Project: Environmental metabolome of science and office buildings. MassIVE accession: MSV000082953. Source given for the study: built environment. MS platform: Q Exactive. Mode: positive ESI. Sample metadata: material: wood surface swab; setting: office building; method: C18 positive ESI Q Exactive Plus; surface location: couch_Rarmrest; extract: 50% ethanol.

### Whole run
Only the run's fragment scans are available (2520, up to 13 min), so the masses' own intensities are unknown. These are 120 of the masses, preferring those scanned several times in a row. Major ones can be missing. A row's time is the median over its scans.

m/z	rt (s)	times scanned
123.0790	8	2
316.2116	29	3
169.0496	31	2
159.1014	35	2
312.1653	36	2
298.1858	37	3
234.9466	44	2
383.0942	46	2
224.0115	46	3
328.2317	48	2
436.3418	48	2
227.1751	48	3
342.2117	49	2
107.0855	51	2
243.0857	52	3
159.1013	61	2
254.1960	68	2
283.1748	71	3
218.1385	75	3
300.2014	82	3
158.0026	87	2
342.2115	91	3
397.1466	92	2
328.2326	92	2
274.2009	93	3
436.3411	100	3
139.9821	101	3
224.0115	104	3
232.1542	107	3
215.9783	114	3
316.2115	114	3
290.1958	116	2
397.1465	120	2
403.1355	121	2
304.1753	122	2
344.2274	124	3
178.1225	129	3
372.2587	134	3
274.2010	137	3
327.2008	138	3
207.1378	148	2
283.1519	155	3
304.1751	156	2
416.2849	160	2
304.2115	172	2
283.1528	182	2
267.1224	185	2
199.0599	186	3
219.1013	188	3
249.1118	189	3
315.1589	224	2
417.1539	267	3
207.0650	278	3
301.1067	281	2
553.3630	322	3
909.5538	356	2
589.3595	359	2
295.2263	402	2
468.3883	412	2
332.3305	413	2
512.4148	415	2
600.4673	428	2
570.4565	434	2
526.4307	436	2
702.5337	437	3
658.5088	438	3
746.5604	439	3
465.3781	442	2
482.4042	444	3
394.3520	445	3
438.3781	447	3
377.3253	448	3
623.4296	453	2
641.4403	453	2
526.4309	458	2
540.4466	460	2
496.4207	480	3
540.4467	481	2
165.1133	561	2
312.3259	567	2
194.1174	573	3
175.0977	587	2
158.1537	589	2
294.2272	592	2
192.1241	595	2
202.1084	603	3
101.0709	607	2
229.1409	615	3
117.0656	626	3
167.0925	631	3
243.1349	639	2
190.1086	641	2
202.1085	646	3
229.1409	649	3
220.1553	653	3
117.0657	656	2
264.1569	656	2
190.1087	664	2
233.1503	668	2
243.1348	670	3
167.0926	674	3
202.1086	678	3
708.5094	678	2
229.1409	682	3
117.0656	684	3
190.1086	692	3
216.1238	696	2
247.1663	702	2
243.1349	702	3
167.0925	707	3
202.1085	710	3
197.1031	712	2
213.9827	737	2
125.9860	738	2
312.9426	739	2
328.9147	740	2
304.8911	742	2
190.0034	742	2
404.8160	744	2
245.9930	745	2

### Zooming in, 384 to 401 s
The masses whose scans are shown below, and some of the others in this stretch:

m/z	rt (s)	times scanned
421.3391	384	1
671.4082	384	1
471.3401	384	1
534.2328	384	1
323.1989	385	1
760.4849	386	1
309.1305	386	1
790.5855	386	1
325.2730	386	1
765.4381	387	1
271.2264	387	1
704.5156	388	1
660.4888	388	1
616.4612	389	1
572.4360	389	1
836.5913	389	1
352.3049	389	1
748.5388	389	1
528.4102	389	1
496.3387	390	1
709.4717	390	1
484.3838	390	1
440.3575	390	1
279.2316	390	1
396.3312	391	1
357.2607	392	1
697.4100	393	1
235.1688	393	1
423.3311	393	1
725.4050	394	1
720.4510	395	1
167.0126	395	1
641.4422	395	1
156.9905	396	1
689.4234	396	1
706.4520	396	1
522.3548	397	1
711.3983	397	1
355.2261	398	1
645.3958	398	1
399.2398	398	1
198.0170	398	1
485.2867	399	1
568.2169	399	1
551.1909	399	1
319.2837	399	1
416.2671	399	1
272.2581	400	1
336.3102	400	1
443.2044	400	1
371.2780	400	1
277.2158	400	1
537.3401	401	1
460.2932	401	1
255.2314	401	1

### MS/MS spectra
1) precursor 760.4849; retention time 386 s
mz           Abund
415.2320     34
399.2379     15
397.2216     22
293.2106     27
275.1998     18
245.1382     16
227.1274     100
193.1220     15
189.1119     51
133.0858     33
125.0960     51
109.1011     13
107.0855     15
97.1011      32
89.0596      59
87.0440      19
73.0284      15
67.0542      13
C39H70NO13+; most likely C39H66O13 as [M+NH4]+. No structure assigned.
Peak assignments: m/z 67.0542 C5H7+; m/z 73.0284 C3H5O2+; m/z 87.0440 C4H7O2+; m/z 89.0596 C4H9O2+; m/z 97.1011 C7H13+; m/z 107.0855 C8H11+; m/z 109.1011 C8H13+; m/z 125.0960 C8H13O+; m/z 133.0858 C6H13O3+; m/z 189.1119 C9H17O4+; m/z 193.1220 C12H17O2+; m/z 227.1274 C12H19O4+; m/z 245.1382 C12H21O5+; m/z 275.1998 C18H27O2+; m/z 293.2106 C18H29O3+; m/z 397.2216 C21H33O7+; m/z 399.2379 C21H35O7+; m/z 415.2320 C21H35O8+

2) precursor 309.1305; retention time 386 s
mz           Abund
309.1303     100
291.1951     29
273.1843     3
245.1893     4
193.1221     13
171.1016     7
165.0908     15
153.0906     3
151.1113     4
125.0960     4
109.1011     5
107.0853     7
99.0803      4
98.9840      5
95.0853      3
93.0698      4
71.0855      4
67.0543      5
C14H22NaO6+; most likely C14H22O6 as [M+Na]+. No structure assigned. Another ion of the same compound would help confirm this.
Peak assignments: m/z 67.0543 C5H7+; m/z 71.0855 C5H11+; m/z 93.0698 C7H9+; m/z 95.0853 C7H11+; m/z 99.0803 C6H11O+; m/z 107.0853 C8H11+; m/z 109.1011 C8H13+; m/z 125.0960 C8H13O+; m/z 151.1113 C10H15O+; m/z 153.0906 C9H13O2+; m/z 165.0908 C10H13O2+; m/z 171.1016 C9H15O3+; m/z 193.1221 C12H17O2+; m/z 309.1303 C14H22NaO6+ precursor

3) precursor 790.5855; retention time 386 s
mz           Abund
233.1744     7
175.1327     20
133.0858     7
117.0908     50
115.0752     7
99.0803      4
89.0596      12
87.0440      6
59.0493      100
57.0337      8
Likely CC(O)COC(C)COC(C)COC(C)COC(C)COC(C)COC(C)COC(C)COC(C)COC(C)COC(C)COC(C)COC(C)CO (C39H80O14, [M+NH4]+).
Peak assignments: m/z 57.0337 C3H5O+; m/z 59.0493 C3H7O+; m/z 87.0440 C4H7O2+; m/z 89.0596 C4H9O2+ (piece *COC(C)CO); m/z 99.0803 C6H11O+; m/z 115.0752 C6H11O2+; m/z 117.0908 C6H13O2+; m/z 133.0858 C6H13O3+; m/z 175.1327 C9H19O3+; m/z 233.1744 C12H25O4+
Candidates for C39H80O14 [M+NH4]+, with the chance of each: CC(O)COC(C)COC(C)COC(C)COC(C)COC(C)COC(C)COC(C)COC(C)COC(C)COC(C)COC(C)COC(C)CO (0.75); other (0.25)

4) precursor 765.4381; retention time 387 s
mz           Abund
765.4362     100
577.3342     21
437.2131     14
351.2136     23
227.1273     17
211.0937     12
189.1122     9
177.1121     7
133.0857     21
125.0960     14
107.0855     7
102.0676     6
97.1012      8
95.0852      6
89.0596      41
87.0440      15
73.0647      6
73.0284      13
Appears at about the same time as scan 1, and the two masses fit one molecule, C39H66O13, as [M+NH4]+ there and [M+Na]+ here. So this ion is probably C39H66NaO13+.
Peak assignments: m/z 73.0284 C3H5O2+; m/z 73.0647 C4H9O+; m/z 87.0440 C4H7O2+; m/z 89.0596 C4H9O2+; m/z 95.0852 C7H11+; m/z 97.1012 C7H13+; m/z 107.0855 C8H11+; m/z 125.0960 C8H13O+; m/z 133.0857 C6H13O3+; m/z 177.1121 C8H17O4+; m/z 189.1122 C9H17O4+; m/z 211.0937 C9H16NaO4+; m/z 227.1273 C12H19O4+; m/z 351.2136 C18H32NaO5+; m/z 437.2131 C21H34NaO8+; m/z 577.3342 C30H50NaO9+; m/z 765.4362 C39H66NaO13+ precursor

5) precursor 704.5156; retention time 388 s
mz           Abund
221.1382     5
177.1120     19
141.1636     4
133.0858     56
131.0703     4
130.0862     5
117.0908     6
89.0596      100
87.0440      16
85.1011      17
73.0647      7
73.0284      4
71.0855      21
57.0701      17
[M+NH4]+ of C34H70O13; a weak lead is CCCCCCCCCCOCCOCCOCCOCCOCCOCCOCCOCCOCCOCCOCCOCCO or something close to it.
Peak assignments: m/z 57.0701 C4H9+; m/z 71.0855 C5H11+; m/z 73.0284 C3H5O2+; m/z 73.0647 C4H9O+; m/z 85.1011 C6H13+; m/z 87.0440 C4H7O2+; m/z 89.0596 C4H9O2+; m/z 117.0908 C6H13O2+; m/z 131.0703 C6H11O3+; m/z 133.0858 C6H13O3+; m/z 141.1636 C10H21+; m/z 177.1120 C8H17O4+; m/z 221.1382 C10H21O5+

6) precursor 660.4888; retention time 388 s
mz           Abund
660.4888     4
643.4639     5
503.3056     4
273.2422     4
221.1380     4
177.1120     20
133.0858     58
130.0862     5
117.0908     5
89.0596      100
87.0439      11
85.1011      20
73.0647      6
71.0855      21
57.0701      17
[M+NH4]+ of C32H66O12; a weak lead is CCCCCCCCCCOCCOCCOCCOCCOCCOCCOCCOCCOCCOCCOCCO or something close to it.
Peak assignments: m/z 57.0701 C4H9+; m/z 71.0855 C5H11+; m/z 73.0647 C4H9O+; m/z 85.1011 C6H13+; m/z 87.0439 C4H7O2+; m/z 89.0596 C4H9O2+; m/z 117.0908 C6H13O2+; m/z 133.0858 C6H13O3+; m/z 177.1120 C8H17O4+; m/z 221.1380 C10H21O5+; m/z 273.2422 C16H33O3+; m/z 503.3056 C22H47O12+; m/z 643.4639 C32H67O12+; m/z 660.4888 C32H70NO12+ precursor

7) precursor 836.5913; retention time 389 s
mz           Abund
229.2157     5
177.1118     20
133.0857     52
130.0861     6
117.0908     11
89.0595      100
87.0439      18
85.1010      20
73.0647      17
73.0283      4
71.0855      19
[M+NH4]+ of C40H82O16; a weak lead is CCCCCCCCCCOCCOCCOCCOCCOCCOCCOCCOCCOCCOCCOCCOCCOCCOCCOCCO or something close to it.
Peak assignments: m/z 71.0855 C5H11+; m/z 73.0283 C3H5O2+; m/z 73.0647 C4H9O+; m/z 85.1010 C6H13+; m/z 87.0439 C4H7O2+; m/z 89.0595 C4H9O2+; m/z 117.0908 C6H13O2+; m/z 133.0857 C6H13O3+; m/z 177.1118 C8H17O4+; m/z 229.2157 C14H29O2+
Candidates for C40H82O16 [M+NH4]+, with the chance of each: CCCCCCCCCCOCCOCCOCCOCCOCCOCCOCCOCCOCCOCCOCCOCCOCCOCCOCCO (0.43); other (0.57)

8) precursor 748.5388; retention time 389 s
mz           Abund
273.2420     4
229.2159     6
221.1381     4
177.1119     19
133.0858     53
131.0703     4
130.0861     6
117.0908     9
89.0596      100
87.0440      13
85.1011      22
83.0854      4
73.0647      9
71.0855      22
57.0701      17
[M+NH4]+ of C36H74O14; a weak lead is CCCCCCCCCCOCCOCCOCCOCCOCCOCCOCCOCCOCCOCCOCCOCCOCCO or something close to it.
Peak assignments: m/z 57.0701 C4H9+; m/z 71.0855 C5H11+; m/z 73.0647 C4H9O+; m/z 83.0854 C6H11+; m/z 85.1011 C6H13+; m/z 87.0440 C4H7O2+; m/z 89.0596 C4H9O2+; m/z 117.0908 C6H13O2+; m/z 131.0703 C6H11O3+; m/z 133.0858 C6H13O3+; m/z 177.1119 C8H17O4+; m/z 221.1381 C10H21O5+; m/z 229.2159 C14H29O2+; m/z 273.2420 C16H33O3+

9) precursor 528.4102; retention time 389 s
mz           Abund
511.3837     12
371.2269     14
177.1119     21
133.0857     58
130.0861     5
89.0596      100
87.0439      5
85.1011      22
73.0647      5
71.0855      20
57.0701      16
Likely CCCCCCCCCCOCCOCCOCCOCCOCCOCCOCCOCCO or a close isomer (C26H54O9, [M+NH4]+).
Peak assignments: m/z 57.0701 C4H9+; m/z 71.0855 C5H11+; m/z 73.0647 C4H9O+; m/z 85.1011 C6H13+; m/z 87.0439 C4H7O2+; m/z 89.0596 C4H9O2+; m/z 133.0857 C6H13O3+; m/z 177.1119 C8H17O4+; m/z 371.2269 C16H35O9+; m/z 511.3837 C26H55O9+

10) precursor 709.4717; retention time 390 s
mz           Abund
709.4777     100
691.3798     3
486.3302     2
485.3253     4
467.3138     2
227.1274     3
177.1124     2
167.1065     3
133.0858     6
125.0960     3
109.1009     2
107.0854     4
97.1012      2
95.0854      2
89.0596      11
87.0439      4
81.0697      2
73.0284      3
Comes out with scan 5, and the two masses fit one molecule, C34H70O13, as [M+NH4]+ there and [M+Na]+ here. Without that clue: Low-mass fragments fit 167.1065 C10H15O2+, 133.0858 C6H13O3+, 125.0960 C8H13O+, 109.1009 C8H13+, 107.0854 C8H11+, 97.1012 C7H13+, 95.0854 C7H11+, 89.0596 C4H9O2+, 87.0439 C4H7O2+, 81.0697 C6H9+, 73.0284 C3H5O2+. Often a marker: 133.0858 (polyethylene glycol unit), 89.0596 (polyethylene glycol unit); isomers are possible.

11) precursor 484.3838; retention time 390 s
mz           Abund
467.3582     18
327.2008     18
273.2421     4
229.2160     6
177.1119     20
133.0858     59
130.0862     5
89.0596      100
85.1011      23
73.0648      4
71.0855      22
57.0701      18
[M+NH4]+ of C24H50O8; a weak lead is CCCCCCCCCCOCCOCCOCCOCCOCCOCCOCCO or something close to it. Likely class: Organooxygen compounds.
Peak assignments: m/z 57.0701 C4H9+; m/z 71.0855 C5H11+; m/z 73.0648 C4H9O+; m/z 85.1011 C6H13+; m/z 89.0596 C4H9O2+; m/z 133.0858 C6H13O3+; m/z 177.1119 C8H17O4+; m/z 229.2160 C14H29O2+; m/z 327.2008 C14H31O8+; m/z 467.3582 C24H51O8+

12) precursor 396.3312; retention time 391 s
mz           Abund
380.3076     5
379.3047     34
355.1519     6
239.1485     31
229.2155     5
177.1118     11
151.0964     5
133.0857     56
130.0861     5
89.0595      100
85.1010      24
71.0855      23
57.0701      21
[M+NH4]+ of C20H42O6; a weak lead is 2-[2-[2-[2-(2-decoxyethoxy)ethoxy]ethoxy]ethoxy]ethanol, CCCCCCCCCCOCCOCCOCCOCCOCCO or something close to it.
Peak assignments: m/z 57.0701 C4H9+; m/z 71.0855 C5H11+; m/z 85.1010 C6H13+; m/z 89.0595 C4H9O2+; m/z 133.0857 C6H13O3+; m/z 151.0964 C6H15O4+; m/z 177.1118 C8H17O4+; m/z 239.1485 C10H23O6+; m/z 379.3047 C20H43O6+

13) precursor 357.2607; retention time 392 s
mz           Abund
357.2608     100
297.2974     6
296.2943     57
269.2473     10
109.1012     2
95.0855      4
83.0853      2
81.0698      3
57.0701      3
Ion formula probably C18H38NaO5+.

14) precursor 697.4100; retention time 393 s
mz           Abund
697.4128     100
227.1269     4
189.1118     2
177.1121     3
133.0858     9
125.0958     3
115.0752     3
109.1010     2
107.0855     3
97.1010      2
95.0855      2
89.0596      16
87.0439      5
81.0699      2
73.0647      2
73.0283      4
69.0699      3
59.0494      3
Low-mass fragments fit 133.0858 C6H13O3+, 125.0958 C8H13O+, 115.0752 C6H11O2+, 109.1010 C8H13+, 107.0855 C8H11+, 97.1010 C7H13+, 95.0855 C7H11+, 89.0596 C4H9O2+, 87.0439 C4H7O2+, 81.0699 C6H9+, 73.0647 C4H9O+, 73.0283 C3H5O2+, 69.0699 C5H9+, 59.0494 C3H7O+. Often a marker: 133.0858 (polyethylene glycol unit), 89.0596 (polyethylene glycol unit); isomers are possible.

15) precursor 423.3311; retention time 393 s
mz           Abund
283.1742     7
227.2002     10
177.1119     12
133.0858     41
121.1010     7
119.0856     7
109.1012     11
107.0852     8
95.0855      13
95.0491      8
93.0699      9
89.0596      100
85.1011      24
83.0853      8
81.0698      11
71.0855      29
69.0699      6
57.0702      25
[M+H]+ of C22H46O7; a weak lead is CCCCCCCCCCOCCOCCOCCOCCOCCOCCO or something close to it.
Peak assignments: m/z 57.0702 C4H9+; m/z 69.0699 C5H9+; m/z 71.0855 C5H11+; m/z 81.0698 C6H9+; m/z 83.0853 C6H11+; m/z 85.1011 C6H13+; m/z 89.0596 C4H9O2+; m/z 93.0699 C7H9+; m/z 95.0491 C6H7O+; m/z 95.0855 C7H11+; m/z 107.0852 C8H11+; m/z 109.1012 C8H13+; m/z 119.0856 C9H11+; m/z 121.1010 C9H13+; m/z 133.0858 C6H13O3+; m/z 177.1119 C8H17O4+; m/z 227.2002 C14H27O2+; m/z 283.1742 C12H27O7+

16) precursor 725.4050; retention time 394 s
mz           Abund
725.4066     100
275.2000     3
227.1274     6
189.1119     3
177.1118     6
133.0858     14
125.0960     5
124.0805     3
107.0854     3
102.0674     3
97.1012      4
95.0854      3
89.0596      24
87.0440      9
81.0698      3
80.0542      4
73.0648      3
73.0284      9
Low-mass fragments fit 133.0858 C6H13O3+, 125.0960 C8H13O+, 107.0854 C8H11+, 97.1012 C7H13+, 95.0854 C7H11+, 89.0596 C4H9O2+, 87.0440 C4H7O2+, 81.0698 C6H9+, 73.0648 C4H9O+, 73.0284 C3H5O2+. Often a marker: 133.0858 (polyethylene glycol unit), 89.0596 (polyethylene glycol unit); isomers are possible.

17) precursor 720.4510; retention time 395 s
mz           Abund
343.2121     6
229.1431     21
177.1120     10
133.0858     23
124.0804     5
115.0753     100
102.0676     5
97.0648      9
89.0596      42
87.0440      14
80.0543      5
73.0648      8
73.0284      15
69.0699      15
Ion formula probably C36H66NO13+.
Peak assignments: m/z 69.0699 C5H9+; m/z 73.0284 C3H5O2+; m/z 73.0648 C4H9O+; m/z 87.0440 C4H7O2+; m/z 89.0596 C4H9O2+; m/z 97.0648 C6H9O+; m/z 115.0753 C6H11O2+; m/z 133.0858 C6H13O3+; m/z 177.1120 C8H17O4+; m/z 229.1431 C12H21O4+; m/z 343.2121 C18H31O6+

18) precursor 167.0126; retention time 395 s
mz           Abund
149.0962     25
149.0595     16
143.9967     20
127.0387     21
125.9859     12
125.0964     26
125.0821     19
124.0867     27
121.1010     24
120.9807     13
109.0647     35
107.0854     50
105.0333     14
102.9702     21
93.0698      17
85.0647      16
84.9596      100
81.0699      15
Reads as calcium adduct ion (CaC5H7N2O2+).

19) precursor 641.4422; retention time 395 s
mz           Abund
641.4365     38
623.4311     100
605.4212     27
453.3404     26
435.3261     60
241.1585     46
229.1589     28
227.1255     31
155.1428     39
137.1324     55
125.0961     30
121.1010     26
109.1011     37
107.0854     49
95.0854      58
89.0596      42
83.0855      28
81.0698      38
Neutral losses: H2O to 623.4311, 2 H2O to 605.4212. Low-mass fragments fit 155.1428 C10H19O+, 137.1324 C10H17+, 125.0961 C8H13O+, 121.1010 C9H13+, 109.1011 C8H13+, 107.0854 C8H11+, 95.0854 C7H11+, 89.0596 C4H9O2+, 83.0855 C6H11+, 81.0698 C6H9+. Often a marker: 89.0596 (polyethylene glycol unit); isomers are possible.

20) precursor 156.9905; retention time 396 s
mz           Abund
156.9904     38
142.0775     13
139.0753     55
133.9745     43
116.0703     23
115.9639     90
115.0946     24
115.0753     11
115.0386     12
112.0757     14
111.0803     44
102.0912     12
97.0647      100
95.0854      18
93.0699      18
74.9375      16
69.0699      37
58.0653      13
Unknown.

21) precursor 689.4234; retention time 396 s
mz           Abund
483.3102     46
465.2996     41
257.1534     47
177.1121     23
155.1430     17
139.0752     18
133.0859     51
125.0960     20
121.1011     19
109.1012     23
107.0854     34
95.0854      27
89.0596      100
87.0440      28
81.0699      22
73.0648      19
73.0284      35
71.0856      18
Ion formula probably C39H61O10+.
Peak assignments: m/z 71.0856 C5H11+; m/z 73.0284 C3H5O2+; m/z 73.0648 C4H9O+; m/z 81.0699 C6H9+; m/z 87.0440 C4H7O2+; m/z 95.0854 C7H11+; m/z 107.0854 C8H11+; m/z 109.1012 C8H13+; m/z 121.1011 C9H13+; m/z 125.0960 C8H13O+; m/z 139.0752 C8H11O2+; m/z 155.1430 C10H19O+; m/z 257.1534 C17H21O2+; m/z 465.2996 C30H41O4+; m/z 483.3102 C30H43O5+

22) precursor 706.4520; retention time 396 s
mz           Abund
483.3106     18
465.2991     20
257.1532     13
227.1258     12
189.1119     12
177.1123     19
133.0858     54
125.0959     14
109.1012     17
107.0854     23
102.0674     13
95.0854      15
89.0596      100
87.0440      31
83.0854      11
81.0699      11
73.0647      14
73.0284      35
Candidate ion formulas, none certain: C39H64NO10+ 0.62. Under C39H64NO10+: fragments: 483.3106 C30H43O5+, 257.1532 C17H21O2+, 189.1119 C9H17O4+, 125.0959 C8H13O+, 109.1012 C8H13+, 107.0854 C8H11+, 95.0854 C7H11+, 87.0440 C4H7O2+, 83.0854 C6H11+, 81.0699 C6H9+, 73.0647 C4H9O+, 73.0284 C3H5O2+.

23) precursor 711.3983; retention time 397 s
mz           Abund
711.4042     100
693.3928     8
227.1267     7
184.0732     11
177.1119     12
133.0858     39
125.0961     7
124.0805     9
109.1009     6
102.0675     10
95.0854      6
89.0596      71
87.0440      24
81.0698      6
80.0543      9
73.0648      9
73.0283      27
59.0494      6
Low-mass fragments fit 133.0858 C6H13O3+, 125.0961 C8H13O+, 109.1009 C8H13+, 95.0854 C7H11+, 89.0596 C4H9O2+, 87.0440 C4H7O2+, 81.0698 C6H9+, 73.0648 C4H9O+, 73.0283 C3H5O2+, 59.0494 C3H7O+. Often a marker: 133.0858 (polyethylene glycol unit), 89.0596 (polyethylene glycol unit); isomers are possible.

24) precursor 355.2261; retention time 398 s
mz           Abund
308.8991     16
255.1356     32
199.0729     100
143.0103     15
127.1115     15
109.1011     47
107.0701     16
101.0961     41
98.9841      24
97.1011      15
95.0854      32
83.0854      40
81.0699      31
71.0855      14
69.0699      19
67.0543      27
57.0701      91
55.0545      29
Low-mass fragments fit 127.1115 C8H15O+, 109.1011 C8H13+, 107.0701 C4H11O3+, 101.0961 C6H13O+, 97.1011 C7H13+, 95.0854 C7H11+, 83.0854 C6H11+, 81.0699 C6H9+, 71.0855 C5H11+, 69.0699 C5H9+, 67.0543 C5H7+, 57.0701 C4H9+, 55.0545 C4H7+.

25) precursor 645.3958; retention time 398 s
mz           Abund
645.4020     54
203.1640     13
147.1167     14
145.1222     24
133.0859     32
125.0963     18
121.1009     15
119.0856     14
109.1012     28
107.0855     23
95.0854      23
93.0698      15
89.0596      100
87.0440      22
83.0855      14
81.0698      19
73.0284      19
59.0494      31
Candidate ion formulas, none certain: C35H58NaO9+ 0.21. Low-mass fragments fit 147.1167 C11H15+, 145.1222 C8H17O2+, 133.0859 C6H13O3+, 125.0963 C8H13O+, 121.1009 C9H13+, 119.0856 C9H11+, 109.1012 C8H13+, 107.0855 C8H11+, 95.0854 C7H11+, 93.0698 C7H9+, 89.0596 C4H9O2+, 87.0440 C4H7O2+, 83.0855 C6H11+, 81.0698 C6H9+, 73.0284 C3H5O2+, 59.0494 C3H7O+. Often a marker: 133.0859 (polyethylene glycol unit), 89.0596 (polyethylene glycol unit); isomers are possible.

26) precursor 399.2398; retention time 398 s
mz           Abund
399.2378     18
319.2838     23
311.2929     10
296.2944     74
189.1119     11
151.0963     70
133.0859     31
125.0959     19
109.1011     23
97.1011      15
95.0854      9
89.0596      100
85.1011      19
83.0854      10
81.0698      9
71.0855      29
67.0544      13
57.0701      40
Ion formula probably C18H39O7S+.
Peak assignments: m/z 57.0701 C4H9+; m/z 67.0544 C5H7+; m/z 71.0855 C5H11+; m/z 81.0698 C6H9+; m/z 83.0854 C6H11+; m/z 85.1011 C6H13+; m/z 89.0596 C4H9O2+; m/z 95.0854 C7H11+; m/z 97.1011 C7H13+; m/z 109.1011 C8H13+; m/z 125.0959 C8H13O+; m/z 133.0859 C6H13O3+; m/z 151.0963 C6H15O4+; m/z 189.1119 C9H17O4+; m/z 319.2838 C18H39O4+; m/z 399.2378 C18H39O7S+ precursor
Candidates for C18H38O7S [M+H]+, with the chance of each: 2-[2-(2-dodecoxyethoxy)ethoxy]ethyl hydrogen sulfate, CCCCCCCCCCCCOCCOCCOCCOS(=O)(=O)O (0.43); other (0.57)

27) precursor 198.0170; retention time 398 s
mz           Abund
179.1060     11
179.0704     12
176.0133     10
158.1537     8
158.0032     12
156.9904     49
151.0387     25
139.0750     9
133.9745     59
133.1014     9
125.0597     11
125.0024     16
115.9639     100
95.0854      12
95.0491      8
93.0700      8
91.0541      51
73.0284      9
Low-mass fragments fit 73.0284 C3H5O2+.

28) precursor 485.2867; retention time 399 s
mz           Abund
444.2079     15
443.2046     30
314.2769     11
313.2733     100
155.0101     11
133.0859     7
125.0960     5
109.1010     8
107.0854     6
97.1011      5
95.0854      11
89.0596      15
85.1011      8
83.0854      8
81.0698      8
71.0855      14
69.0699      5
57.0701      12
Tentatively the lipid LPG 16:0 (C22H45O9P, [M+H]+).
Peak assignments: m/z 57.0701 C4H9+; m/z 69.0699 C5H9+; m/z 71.0855 C5H11+; m/z 81.0698 C6H9+; m/z 83.0854 C6H11+; m/z 85.1011 C6H13+; m/z 89.0596 C4H9O2+; m/z 95.0854 C7H11+; m/z 97.1011 C7H13+; m/z 107.0854 C8H11+; m/z 109.1010 C8H13+; m/z 125.0960 C8H13O+; m/z 133.0859 C6H13O3+; m/z 155.0101 C3H8O5P+; m/z 313.2733 C19H37O3+

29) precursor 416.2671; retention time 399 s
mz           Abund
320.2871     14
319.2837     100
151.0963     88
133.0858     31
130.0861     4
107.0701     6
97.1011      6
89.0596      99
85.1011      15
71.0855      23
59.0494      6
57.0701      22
[M+NH4]+ of C18H38O7S; a weak lead is 2-[2-(2-dodecoxyethoxy)ethoxy]ethyl hydrogen sulfate, CCCCCCCCCCCCOCCOCCOCCOS(=O)(=O)O or something close to it.
Peak assignments: m/z 57.0701 C4H9+; m/z 59.0494 C3H7O+; m/z 71.0855 C5H11+; m/z 85.1011 C6H13+; m/z 89.0596 C4H9O2+; m/z 97.1011 C7H13+; m/z 107.0701 C4H11O3+; m/z 133.0858 C6H13O3+; m/z 151.0963 C6H15O4+; m/z 319.2837 C18H39O4+

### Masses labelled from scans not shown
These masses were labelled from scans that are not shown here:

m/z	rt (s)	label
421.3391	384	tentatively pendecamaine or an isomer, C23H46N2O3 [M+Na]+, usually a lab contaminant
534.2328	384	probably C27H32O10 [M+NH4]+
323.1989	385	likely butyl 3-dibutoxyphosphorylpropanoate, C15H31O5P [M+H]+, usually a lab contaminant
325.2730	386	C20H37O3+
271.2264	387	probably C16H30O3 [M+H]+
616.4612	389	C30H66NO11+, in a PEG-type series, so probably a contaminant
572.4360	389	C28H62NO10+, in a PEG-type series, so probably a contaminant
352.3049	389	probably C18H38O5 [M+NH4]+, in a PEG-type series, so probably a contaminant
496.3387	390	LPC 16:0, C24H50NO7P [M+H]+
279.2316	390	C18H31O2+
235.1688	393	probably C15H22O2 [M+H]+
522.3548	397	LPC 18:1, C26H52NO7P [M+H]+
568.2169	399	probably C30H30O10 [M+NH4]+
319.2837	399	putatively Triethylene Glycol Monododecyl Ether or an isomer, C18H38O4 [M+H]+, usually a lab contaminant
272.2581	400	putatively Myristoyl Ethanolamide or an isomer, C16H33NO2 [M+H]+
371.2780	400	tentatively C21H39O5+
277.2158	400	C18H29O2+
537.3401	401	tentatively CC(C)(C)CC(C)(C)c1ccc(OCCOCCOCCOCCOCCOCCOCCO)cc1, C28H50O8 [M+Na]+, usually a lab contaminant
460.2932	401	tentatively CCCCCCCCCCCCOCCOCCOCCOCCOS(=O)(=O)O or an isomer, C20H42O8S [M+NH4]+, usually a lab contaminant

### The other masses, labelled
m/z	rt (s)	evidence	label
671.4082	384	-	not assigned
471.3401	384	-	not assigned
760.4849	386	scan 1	probably C39H66O13 [M+NH4]+
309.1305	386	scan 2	probably C14H22O6 [M+Na]+
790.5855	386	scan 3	likely CC(O)COC(C)COC(C)COC(C)COC(C)COC(C)COC(C)COC(C)COC(C)COC(C)COC(C)COC(C)COC(C)CO, C39H80O14 [M+NH4]+, usually a lab contaminant
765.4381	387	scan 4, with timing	probably [M+Na]+ of the molecule that gives 760.4849 (C39H66O13)
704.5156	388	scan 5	tentatively CCCCCCCCCCOCCOCCOCCOCCOCCOCCOCCOCCOCCOCCOCCOCCO or an isomer, C34H70O13 [M+NH4]+, usually a lab contaminant
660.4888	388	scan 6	tentatively CCCCCCCCCCOCCOCCOCCOCCOCCOCCOCCOCCOCCOCCOCCO or an isomer, C32H66O12 [M+NH4]+, usually a lab contaminant
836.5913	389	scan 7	tentatively CCCCCCCCCCOCCOCCOCCOCCOCCOCCOCCOCCOCCOCCOCCOCCOCCOCCOCCO or an isomer, C40H82O16 [M+NH4]+, usually a lab contaminant
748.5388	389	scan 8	tentatively CCCCCCCCCCOCCOCCOCCOCCOCCOCCOCCOCCOCCOCCOCCOCCOCCO or an isomer, C36H74O14 [M+NH4]+, usually a lab contaminant
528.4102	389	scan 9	likely CCCCCCCCCCOCCOCCOCCOCCOCCOCCOCCOCCO or an isomer, C26H54O9 [M+NH4]+, usually a lab contaminant
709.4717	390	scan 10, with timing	probably [M+Na]+ of the molecule that gives 704.5156 (C34H70O13), usually a lab contaminant
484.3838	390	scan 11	tentatively CCCCCCCCCCOCCOCCOCCOCCOCCOCCOCCO or an isomer, C24H50O8 [M+NH4]+, usually a lab contaminant
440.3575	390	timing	probably [M+NH4]+ of the molecule that gives 423.3311 (tentatively CCCCCCCCCCOCCOCCOCCOCCOCCOCCO or an isomer), usually a lab contaminant
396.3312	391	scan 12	tentatively 2-[2-[2-[2-(2-decoxyethoxy)ethoxy]ethoxy]ethoxy]ethanol or an isomer, C20H42O6 [M+NH4]+, usually a lab contaminant
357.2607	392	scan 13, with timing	probably [M+Na]+ of the molecule that gives 352.3049 (C18H38O5), in a PEG-type series, so probably a contaminant
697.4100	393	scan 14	not assigned
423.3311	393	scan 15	tentatively CCCCCCCCCCOCCOCCOCCOCCOCCOCCO or an isomer, C22H46O7 [M+H]+, usually a lab contaminant
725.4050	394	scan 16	not assigned
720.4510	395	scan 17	tentatively C36H66NO13+
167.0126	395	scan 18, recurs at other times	probably a calcium adduct ion (perhaps background, or a peak's tail)
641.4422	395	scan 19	not assigned
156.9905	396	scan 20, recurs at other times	not assigned (perhaps background, or a peak's tail)
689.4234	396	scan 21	tentatively C39H61O10+
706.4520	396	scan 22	not assigned
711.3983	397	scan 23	not assigned
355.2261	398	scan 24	not assigned
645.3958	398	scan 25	not assigned
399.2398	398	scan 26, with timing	probably [M+H]+ of the molecule that gives 416.2671 (C18H38O7S), usually a lab contaminant
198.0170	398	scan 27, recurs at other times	not assigned (perhaps background, or a peak's tail)
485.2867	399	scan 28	tentatively LPG 16:0, C22H45O9P [M+H]+
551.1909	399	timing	probably [M+H]+ of the molecule that gives 568.2169 (C30H30O10)
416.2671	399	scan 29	tentatively 2-[2-(2-dodecoxyethoxy)ethoxy]ethyl hydrogen sulfate or an isomer, C18H38O7S [M+NH4]+, usually a lab contaminant
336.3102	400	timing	probably [M+NH4]+ of the molecule that gives 319.2837 (putatively Triethylene Glycol Monododecyl Ether or an isomer), usually a lab contaminant
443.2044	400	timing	probably [M+2Na-H]+ of the molecule that gives 416.2671 (C18H38O7S), usually a lab contaminant
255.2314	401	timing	probably [M+H-NH3]+ of the molecule that gives 272.2581 (putatively Myristoyl Ethanolamide or an isomer)

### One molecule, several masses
- At 386 s, 2 masses probably come from one molecule, C39H66O13: 760.4849 [M+NH4]+ and 765.4381 [M+Na]+.
- At 388 s, 2 masses probably come from one molecule, tentatively CCCCCCCCCCOCCOCCOCCOCCOCCOCCOCCOCCOCCOCCOCCOCCO or an isomer (C34H70O13), usually a lab contaminant: 704.5156 [M+NH4]+ and 709.4717 [M+Na]+.
- At 389 s, 2 masses probably come from one molecule, C18H38O5, in a PEG-type series, so probably a contaminant: 352.3049 [M+NH4]+ and 357.2607 [M+Na]+.
- At 393 s, 2 masses probably come from one molecule, tentatively CCCCCCCCCCOCCOCCOCCOCCOCCOCCO or an isomer (C22H46O7), usually a lab contaminant: 423.3311 [M+H]+ and 440.3575 [M+NH4]+.
- At 399 s, 2 masses probably come from one molecule, C30H30O10: 568.2169 [M+NH4]+ and 551.1909 [M+H]+.
- At 399 s, 2 masses probably come from one molecule, putatively Triethylene Glycol Monododecyl Ether or an isomer (C18H38O4), usually a lab contaminant: 319.2837 [M+H]+ and 336.3102 [M+NH4]+.
- At 399 s, 3 masses probably come from one molecule, tentatively 2-[2-(2-dodecoxyethoxy)ethoxy]ethyl hydrogen sulfate or an isomer (C18H38O7S), usually a lab contaminant: 416.2671 [M+NH4]+, 399.2398 [M+H]+ and 443.2044 [M+2Na-H]+.
- At 400 s, 2 masses probably come from one molecule, putatively Myristoyl Ethanolamide or an isomer (C16H33NO2): 272.2581 [M+H]+ and 255.2314 [M+H-NH3]+.